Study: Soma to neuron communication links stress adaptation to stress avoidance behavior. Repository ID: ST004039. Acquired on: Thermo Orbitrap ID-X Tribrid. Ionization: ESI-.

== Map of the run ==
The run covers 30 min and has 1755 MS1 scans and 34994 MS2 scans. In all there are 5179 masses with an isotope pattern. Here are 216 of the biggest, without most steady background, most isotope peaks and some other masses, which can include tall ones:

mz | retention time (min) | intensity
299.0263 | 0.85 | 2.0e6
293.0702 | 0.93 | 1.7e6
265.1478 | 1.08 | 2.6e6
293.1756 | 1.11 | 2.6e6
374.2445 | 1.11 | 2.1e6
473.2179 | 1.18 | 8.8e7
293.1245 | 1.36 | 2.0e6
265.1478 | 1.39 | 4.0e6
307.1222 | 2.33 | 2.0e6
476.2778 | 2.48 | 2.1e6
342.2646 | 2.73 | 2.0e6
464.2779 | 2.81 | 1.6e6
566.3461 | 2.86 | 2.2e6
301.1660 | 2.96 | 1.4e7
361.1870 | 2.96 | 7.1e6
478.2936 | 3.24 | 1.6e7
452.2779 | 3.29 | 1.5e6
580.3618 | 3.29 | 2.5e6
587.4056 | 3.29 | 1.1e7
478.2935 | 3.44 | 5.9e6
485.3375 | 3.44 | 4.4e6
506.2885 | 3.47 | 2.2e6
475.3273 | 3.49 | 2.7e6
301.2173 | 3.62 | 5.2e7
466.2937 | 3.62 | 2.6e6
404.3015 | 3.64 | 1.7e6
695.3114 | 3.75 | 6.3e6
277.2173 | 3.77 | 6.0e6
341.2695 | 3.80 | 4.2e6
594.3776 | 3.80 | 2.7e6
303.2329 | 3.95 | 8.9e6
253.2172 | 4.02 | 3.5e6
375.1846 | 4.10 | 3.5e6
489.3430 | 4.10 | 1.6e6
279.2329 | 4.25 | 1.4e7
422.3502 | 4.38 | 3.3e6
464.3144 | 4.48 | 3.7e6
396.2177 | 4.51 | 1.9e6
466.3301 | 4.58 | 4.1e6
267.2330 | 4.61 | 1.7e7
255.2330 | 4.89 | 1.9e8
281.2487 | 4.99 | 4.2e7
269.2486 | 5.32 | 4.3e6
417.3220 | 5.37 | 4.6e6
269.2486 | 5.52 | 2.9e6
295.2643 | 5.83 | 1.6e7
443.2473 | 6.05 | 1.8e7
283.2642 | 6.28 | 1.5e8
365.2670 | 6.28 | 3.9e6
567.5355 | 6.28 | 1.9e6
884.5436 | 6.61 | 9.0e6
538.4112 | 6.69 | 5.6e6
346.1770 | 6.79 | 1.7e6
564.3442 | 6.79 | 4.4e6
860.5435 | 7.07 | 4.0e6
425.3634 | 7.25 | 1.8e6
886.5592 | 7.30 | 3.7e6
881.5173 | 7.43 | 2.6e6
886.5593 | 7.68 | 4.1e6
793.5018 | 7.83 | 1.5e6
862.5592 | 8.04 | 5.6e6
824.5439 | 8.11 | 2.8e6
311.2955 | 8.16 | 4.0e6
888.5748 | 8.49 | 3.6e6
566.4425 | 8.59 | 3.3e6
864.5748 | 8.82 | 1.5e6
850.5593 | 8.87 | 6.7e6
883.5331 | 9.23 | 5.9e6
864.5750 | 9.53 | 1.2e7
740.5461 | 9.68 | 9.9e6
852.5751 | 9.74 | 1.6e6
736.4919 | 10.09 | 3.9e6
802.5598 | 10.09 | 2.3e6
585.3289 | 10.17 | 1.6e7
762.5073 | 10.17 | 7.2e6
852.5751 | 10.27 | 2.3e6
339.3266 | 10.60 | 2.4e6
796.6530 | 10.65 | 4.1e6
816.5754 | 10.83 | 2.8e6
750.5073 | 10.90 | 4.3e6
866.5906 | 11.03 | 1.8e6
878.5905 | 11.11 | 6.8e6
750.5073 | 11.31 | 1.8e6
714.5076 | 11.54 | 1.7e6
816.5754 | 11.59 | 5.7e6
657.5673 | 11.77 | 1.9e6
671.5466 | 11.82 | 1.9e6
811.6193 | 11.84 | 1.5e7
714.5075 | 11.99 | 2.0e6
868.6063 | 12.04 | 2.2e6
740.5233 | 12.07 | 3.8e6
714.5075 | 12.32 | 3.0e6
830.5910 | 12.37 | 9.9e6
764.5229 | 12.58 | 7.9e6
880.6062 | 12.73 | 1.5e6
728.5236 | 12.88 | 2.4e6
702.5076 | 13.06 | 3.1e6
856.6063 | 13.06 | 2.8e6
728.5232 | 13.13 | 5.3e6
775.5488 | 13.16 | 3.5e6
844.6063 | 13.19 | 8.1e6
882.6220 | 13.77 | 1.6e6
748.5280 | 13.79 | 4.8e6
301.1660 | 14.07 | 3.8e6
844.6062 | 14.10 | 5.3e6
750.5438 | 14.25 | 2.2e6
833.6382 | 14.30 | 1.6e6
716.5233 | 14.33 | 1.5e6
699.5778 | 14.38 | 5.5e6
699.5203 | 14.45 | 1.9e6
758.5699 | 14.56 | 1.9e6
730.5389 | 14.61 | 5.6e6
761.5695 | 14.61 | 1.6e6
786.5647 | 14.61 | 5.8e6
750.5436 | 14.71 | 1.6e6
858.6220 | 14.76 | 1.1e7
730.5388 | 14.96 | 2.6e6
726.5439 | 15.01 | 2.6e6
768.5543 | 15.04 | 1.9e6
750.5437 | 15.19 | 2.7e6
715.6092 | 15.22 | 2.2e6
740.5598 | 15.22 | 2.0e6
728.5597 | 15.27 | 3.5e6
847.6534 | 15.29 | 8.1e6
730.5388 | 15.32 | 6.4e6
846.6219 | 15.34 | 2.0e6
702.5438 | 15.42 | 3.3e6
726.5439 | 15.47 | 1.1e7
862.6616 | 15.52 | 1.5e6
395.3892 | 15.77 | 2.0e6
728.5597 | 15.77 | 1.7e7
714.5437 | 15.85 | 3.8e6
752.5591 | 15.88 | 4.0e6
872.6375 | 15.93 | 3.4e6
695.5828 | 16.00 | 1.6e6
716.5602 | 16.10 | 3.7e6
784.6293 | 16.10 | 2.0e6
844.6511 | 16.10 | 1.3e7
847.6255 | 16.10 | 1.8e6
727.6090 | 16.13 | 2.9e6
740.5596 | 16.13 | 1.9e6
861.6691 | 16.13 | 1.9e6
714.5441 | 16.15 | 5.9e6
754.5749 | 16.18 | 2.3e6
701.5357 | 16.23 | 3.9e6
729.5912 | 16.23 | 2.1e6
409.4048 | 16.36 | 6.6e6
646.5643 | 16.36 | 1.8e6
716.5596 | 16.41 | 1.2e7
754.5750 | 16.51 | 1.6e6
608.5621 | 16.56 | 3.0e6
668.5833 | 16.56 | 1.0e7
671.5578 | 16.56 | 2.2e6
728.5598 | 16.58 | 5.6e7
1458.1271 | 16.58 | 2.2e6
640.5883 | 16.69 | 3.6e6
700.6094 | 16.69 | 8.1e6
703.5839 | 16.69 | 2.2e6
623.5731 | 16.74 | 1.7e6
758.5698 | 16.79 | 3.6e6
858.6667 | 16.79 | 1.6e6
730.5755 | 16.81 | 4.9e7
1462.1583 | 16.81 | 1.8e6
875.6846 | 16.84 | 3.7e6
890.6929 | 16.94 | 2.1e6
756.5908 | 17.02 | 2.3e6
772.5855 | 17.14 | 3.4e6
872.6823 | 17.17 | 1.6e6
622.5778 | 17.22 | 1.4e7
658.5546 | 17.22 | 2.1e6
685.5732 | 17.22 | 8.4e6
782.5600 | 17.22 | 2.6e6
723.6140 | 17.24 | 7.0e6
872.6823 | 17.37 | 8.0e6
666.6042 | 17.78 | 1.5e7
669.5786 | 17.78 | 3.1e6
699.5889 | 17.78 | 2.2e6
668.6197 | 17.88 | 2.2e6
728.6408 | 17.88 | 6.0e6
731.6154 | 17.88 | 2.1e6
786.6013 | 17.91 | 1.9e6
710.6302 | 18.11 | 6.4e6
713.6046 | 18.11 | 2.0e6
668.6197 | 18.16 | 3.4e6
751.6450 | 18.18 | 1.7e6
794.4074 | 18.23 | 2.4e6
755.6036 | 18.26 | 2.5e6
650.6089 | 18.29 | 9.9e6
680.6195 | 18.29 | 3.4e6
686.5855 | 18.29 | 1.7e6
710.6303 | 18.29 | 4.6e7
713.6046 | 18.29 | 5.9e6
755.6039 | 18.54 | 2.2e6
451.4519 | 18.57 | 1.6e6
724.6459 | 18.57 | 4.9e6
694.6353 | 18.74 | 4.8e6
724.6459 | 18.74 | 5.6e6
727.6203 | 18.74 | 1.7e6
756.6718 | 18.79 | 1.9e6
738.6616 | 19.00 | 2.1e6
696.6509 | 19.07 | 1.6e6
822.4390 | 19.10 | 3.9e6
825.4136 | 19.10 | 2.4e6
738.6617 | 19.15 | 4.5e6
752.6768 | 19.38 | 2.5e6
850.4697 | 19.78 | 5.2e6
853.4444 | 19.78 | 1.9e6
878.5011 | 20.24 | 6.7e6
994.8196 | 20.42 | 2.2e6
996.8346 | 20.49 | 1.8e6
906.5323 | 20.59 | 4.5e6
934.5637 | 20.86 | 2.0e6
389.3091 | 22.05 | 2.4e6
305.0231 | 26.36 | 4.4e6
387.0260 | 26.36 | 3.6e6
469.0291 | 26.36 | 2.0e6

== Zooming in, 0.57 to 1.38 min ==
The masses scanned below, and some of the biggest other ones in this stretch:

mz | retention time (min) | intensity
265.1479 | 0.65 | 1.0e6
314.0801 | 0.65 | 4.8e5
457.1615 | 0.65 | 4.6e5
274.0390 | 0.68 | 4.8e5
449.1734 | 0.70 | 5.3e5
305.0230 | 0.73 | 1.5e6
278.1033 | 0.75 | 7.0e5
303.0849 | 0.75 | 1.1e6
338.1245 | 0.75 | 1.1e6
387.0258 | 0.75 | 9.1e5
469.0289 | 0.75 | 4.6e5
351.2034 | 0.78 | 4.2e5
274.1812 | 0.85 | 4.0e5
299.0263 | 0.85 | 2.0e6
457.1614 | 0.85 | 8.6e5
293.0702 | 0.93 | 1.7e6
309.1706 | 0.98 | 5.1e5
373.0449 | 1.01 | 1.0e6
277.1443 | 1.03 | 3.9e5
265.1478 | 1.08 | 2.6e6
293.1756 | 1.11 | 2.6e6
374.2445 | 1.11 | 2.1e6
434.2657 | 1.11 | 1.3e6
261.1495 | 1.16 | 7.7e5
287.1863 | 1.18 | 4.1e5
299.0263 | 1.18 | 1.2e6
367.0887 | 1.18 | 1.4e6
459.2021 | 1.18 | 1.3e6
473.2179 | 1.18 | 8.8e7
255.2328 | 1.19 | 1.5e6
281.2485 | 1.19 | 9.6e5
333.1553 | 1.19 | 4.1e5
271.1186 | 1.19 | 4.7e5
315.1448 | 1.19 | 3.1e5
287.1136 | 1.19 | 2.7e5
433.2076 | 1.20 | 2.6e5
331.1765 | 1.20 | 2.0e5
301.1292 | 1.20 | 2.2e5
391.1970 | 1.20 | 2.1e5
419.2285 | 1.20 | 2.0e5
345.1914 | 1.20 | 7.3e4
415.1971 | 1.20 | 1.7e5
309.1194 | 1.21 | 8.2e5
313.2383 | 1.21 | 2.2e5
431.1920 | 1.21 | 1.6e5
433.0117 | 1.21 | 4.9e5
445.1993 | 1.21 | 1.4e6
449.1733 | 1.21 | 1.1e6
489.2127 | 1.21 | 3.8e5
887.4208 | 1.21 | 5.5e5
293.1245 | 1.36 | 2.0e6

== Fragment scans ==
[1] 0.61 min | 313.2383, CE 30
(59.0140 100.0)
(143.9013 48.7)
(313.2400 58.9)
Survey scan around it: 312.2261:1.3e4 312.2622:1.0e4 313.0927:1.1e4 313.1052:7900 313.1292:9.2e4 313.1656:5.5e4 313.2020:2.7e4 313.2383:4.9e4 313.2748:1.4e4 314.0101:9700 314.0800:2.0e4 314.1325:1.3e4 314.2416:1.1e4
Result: Tentative composition C18H33O4-. The spectrum may be mixed.

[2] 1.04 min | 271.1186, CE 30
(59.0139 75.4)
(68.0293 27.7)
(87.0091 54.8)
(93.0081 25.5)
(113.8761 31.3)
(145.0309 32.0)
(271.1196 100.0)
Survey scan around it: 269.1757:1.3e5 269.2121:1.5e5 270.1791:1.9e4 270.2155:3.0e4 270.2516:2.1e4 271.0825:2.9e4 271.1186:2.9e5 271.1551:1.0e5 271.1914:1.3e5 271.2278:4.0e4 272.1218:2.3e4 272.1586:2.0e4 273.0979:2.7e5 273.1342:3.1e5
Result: Ion formula C13H19O6-; adduct and structure open. This scan alone may not settle the call. The spectrum may be mixed.

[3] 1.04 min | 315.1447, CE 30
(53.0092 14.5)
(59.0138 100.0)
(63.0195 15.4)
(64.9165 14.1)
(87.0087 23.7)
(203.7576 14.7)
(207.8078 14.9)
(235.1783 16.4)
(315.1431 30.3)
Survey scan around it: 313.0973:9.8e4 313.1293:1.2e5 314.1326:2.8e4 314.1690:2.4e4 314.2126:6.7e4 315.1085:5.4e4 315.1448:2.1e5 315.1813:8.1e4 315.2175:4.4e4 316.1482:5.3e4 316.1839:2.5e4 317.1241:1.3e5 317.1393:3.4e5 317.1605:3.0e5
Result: Ion formula C15H23O7-; adduct and structure open. This scan alone may not settle the call.

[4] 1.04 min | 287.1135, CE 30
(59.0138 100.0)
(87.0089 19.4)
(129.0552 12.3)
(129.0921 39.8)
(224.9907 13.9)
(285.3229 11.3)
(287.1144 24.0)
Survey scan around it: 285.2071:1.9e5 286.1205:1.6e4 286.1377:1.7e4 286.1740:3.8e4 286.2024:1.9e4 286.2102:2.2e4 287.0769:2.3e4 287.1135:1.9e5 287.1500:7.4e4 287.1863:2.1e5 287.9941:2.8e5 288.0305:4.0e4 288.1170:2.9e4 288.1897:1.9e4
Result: Tentative composition C13H19O7-. This scan alone may not settle the call. The spectrum may be mixed.

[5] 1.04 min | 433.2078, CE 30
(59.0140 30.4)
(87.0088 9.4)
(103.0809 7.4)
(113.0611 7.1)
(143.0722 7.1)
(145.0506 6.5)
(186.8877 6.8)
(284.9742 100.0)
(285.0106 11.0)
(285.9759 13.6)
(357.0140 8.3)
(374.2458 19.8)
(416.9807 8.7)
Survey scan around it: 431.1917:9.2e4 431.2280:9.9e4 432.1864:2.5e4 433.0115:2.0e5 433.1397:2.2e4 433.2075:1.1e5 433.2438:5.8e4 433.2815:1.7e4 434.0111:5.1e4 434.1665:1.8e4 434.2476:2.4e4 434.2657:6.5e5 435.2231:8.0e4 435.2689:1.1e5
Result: Ion formula C20H33O10-; adduct and structure open. This ion alone may not settle the call. Much of the strong signal is not assigned to this ion. The spectrum may be mixed.

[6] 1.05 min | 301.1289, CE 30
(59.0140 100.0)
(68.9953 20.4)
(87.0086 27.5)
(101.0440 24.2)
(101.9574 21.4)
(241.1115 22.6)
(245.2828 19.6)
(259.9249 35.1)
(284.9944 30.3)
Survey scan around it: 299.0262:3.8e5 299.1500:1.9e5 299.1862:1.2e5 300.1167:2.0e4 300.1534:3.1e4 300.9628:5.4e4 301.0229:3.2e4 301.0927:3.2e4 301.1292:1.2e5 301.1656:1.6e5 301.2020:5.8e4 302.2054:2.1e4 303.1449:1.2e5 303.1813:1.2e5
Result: Fragment formulas: 87.0086 C3H3O3-, 59.0140 C2H3O2-. Tentative composition C14H21O7-. The spectrum may be mixed.

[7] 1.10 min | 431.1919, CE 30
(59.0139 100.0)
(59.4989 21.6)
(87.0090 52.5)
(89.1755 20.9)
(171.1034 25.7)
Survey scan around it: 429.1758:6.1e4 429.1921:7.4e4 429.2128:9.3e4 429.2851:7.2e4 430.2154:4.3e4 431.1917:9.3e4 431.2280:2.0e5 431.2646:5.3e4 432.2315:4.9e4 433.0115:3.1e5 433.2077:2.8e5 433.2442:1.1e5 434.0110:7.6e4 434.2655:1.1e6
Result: Fragment formulas: 171.1034 C9H15O3-, 87.0090 C3H3O3-, 59.0139 C2H3O2-. Ion formula C20H31O10-; adduct and structure open. The spectrum may be mixed.

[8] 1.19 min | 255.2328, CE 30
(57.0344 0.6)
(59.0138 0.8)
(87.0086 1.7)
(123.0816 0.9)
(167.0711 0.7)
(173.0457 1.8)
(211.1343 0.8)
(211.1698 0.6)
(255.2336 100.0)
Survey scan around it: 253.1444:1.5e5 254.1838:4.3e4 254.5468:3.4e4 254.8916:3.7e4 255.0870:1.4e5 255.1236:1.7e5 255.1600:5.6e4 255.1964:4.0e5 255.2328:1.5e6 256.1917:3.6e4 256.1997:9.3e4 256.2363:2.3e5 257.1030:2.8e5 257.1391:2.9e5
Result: C16H31O2-; most likely C16H32O2 as [M-H]-. No structure assigned.

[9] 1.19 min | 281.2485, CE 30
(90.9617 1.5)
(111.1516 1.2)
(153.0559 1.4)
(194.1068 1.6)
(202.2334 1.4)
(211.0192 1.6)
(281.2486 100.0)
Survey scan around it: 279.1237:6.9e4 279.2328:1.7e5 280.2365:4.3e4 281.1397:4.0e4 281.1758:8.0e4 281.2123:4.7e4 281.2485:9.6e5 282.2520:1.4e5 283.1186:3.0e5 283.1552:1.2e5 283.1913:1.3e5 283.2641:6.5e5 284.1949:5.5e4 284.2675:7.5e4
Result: Tentative composition C18H33O2-.

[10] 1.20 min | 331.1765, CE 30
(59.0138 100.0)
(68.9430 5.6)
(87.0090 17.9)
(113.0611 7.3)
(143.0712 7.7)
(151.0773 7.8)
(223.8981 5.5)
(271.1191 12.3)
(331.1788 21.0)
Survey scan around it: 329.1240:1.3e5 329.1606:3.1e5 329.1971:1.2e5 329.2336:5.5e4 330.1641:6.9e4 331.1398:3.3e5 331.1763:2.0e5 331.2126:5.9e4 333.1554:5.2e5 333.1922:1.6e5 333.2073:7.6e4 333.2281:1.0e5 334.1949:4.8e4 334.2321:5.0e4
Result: Ion formula C16H27O7-; adduct and structure open.

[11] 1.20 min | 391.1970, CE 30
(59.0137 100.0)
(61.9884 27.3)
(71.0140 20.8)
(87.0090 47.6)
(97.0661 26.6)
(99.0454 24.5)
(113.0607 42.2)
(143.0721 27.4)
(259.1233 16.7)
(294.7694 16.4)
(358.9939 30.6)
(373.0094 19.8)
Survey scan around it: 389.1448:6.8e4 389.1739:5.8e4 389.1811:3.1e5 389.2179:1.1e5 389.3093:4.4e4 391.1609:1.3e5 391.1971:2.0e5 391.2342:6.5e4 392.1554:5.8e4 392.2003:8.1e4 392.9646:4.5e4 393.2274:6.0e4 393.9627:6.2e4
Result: Tentative composition C18H31O9-. This scan alone may not settle the call.

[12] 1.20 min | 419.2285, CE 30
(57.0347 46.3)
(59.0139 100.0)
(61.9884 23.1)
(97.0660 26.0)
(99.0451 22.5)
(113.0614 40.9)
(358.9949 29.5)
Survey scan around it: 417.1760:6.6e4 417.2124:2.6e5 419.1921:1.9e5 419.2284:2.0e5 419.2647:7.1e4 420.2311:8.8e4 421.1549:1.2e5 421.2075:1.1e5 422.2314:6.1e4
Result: Fragment formulas: 113.0614 C6H9O2-, 59.0139 C2H3O2-, 57.0347 C3H5O-. Ion formula C20H35O9-; adduct and structure open.

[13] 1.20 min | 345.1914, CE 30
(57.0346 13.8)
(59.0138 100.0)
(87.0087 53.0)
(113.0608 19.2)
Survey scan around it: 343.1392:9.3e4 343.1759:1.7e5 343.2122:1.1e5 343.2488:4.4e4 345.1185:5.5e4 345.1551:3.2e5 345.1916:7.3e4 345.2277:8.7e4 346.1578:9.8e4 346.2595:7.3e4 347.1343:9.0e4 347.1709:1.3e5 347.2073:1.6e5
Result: Ion formula C17H29O7-; adduct and structure open.

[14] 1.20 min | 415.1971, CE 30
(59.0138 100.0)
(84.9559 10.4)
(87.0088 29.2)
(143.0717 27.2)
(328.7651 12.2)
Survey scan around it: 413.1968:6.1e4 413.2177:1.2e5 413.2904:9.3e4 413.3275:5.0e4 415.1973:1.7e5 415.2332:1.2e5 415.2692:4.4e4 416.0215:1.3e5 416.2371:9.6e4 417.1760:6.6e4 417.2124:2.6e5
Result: Assigned product ions: 143.0717 C7H11O3-, 87.0088 C3H3O3-, 59.0138 C2H3O2-. Tentative composition C20H31O9-.

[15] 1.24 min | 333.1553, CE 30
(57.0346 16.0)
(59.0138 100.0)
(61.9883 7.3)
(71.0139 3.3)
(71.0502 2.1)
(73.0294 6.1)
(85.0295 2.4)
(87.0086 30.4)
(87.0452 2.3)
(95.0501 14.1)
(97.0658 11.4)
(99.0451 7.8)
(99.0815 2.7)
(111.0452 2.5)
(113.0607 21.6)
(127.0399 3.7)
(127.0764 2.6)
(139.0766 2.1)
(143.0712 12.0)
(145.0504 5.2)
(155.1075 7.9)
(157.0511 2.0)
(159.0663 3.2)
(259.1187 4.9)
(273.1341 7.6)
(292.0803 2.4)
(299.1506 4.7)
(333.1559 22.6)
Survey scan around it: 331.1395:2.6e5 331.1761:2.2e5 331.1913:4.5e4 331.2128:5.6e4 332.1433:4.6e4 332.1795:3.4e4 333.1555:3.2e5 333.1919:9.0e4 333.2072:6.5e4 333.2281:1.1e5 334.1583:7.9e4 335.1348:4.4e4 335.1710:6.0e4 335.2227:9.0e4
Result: Tentative composition C15H25O8-.

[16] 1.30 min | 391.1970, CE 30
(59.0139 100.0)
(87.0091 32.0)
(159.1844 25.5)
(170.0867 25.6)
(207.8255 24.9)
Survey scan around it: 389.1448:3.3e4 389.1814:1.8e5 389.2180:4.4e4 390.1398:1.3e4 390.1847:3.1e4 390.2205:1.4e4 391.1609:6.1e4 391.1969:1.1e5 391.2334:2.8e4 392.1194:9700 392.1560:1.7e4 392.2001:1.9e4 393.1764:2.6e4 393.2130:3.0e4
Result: Assigned ions: 87.0091 C3H3O3-, 59.0139 C2H3O2-. Ion formula C18H31O9-; adduct and structure open.

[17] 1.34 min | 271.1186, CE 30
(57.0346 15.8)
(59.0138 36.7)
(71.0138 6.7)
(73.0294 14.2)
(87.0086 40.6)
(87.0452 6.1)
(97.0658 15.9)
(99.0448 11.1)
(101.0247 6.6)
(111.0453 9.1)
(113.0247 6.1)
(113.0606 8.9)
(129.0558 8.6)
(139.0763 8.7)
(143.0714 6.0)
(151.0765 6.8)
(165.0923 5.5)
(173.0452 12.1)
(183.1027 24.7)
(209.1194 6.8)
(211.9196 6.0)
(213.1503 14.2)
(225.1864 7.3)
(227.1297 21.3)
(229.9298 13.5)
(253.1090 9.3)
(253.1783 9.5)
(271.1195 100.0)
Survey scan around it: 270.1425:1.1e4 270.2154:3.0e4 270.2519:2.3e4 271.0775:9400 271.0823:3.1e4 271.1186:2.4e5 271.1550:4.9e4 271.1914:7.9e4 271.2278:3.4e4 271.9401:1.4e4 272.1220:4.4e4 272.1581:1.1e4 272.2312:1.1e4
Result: Ion formula C13H19O6-; adduct and structure open.

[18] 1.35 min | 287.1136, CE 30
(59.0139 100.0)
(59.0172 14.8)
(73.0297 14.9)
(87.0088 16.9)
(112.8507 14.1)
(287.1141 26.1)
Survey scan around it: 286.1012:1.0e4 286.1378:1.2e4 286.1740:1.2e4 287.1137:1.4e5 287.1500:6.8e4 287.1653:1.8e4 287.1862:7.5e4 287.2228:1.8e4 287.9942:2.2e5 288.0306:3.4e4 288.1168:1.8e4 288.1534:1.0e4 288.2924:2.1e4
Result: Fragments: 87.0088 C3H3O3-, 73.0297 C3H5O2-, 59.0139 C2H3O2-. Ion formula C13H19O7-; adduct and structure open.

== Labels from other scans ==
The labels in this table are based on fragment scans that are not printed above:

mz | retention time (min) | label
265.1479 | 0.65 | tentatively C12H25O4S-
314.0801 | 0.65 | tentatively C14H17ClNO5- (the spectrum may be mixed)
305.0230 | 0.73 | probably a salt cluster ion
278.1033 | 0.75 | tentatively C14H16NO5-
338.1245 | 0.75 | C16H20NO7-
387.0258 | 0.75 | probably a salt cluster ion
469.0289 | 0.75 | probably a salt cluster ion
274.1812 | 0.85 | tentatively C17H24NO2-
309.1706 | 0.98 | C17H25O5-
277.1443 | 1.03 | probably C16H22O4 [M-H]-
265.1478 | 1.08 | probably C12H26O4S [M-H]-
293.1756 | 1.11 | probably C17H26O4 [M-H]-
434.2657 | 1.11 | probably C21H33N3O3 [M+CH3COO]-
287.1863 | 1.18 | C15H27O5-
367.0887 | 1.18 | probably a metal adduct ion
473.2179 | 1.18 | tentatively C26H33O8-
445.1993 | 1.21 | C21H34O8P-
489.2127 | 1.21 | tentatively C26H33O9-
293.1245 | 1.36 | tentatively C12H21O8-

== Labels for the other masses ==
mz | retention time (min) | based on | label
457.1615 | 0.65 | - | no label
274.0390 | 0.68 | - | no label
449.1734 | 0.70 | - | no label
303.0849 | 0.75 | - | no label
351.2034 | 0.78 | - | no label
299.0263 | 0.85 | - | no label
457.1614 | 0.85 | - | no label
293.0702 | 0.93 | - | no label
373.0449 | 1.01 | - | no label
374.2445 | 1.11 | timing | probably [M-H]- of the molecule that gives 434.2657 (C21H33N3O3)
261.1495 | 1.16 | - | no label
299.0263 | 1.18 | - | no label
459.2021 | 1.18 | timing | probably [M+HCOO]- of the molecule that gives 473.2179 (tentatively C24H30O6)
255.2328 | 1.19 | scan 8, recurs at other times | probably C16H32O2 [M-H]- (perhaps background, or a peak's tail)
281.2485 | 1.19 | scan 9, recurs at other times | tentatively C18H33O2- (perhaps background, or a peak's tail)
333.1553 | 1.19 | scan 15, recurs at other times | tentatively C15H25O8- (perhaps background, or a peak's tail)
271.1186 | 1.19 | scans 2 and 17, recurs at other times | probably C13H19O6- (the spectrum may be mixed) (perhaps background, or a peak's tail)
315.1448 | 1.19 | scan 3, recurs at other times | probably C15H23O7- (perhaps background, or a peak's tail)
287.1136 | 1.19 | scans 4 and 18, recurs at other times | tentatively C13H19O7- (the spectrum may be mixed) (perhaps background, or a peak's tail)
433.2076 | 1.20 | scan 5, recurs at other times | probably C20H33O10- (the spectrum may be mixed) (perhaps background, or a peak's tail)
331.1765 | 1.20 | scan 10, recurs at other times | C16H27O7- (perhaps background, or a peak's tail)
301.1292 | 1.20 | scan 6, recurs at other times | tentatively C14H21O7- (the spectrum may be mixed) (perhaps background, or a peak's tail)
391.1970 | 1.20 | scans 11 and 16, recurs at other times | tentatively C18H31O9- (perhaps background, or a peak's tail)
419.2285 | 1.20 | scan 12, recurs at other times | C20H35O9- (perhaps background, or a peak's tail)
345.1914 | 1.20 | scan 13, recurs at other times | C17H29O7- (perhaps background, or a peak's tail)
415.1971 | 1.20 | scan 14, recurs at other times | tentatively C20H31O9- (perhaps background, or a peak's tail)
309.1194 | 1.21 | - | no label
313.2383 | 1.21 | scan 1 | tentatively C18H33O4- (the spectrum may be mixed)
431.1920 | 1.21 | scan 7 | C20H31O10- (the spectrum may be mixed)
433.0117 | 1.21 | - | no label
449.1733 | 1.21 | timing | probably [M+Cl]- of the molecule that gives 473.2179 (tentatively C24H30O6)
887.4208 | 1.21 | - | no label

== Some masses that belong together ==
- At 1.11 min, 2 masses probably come from one molecule, C21H33N3O3: 434.2657 [M+CH3COO]- and 374.2445 [M-H]-.
- At 1.18 min, 3 masses probably come from one molecule, C24H30O6: 473.2179 [M+CH3COO]-, 459.2021 [M+HCOO]- and 449.1733 [M+Cl]-.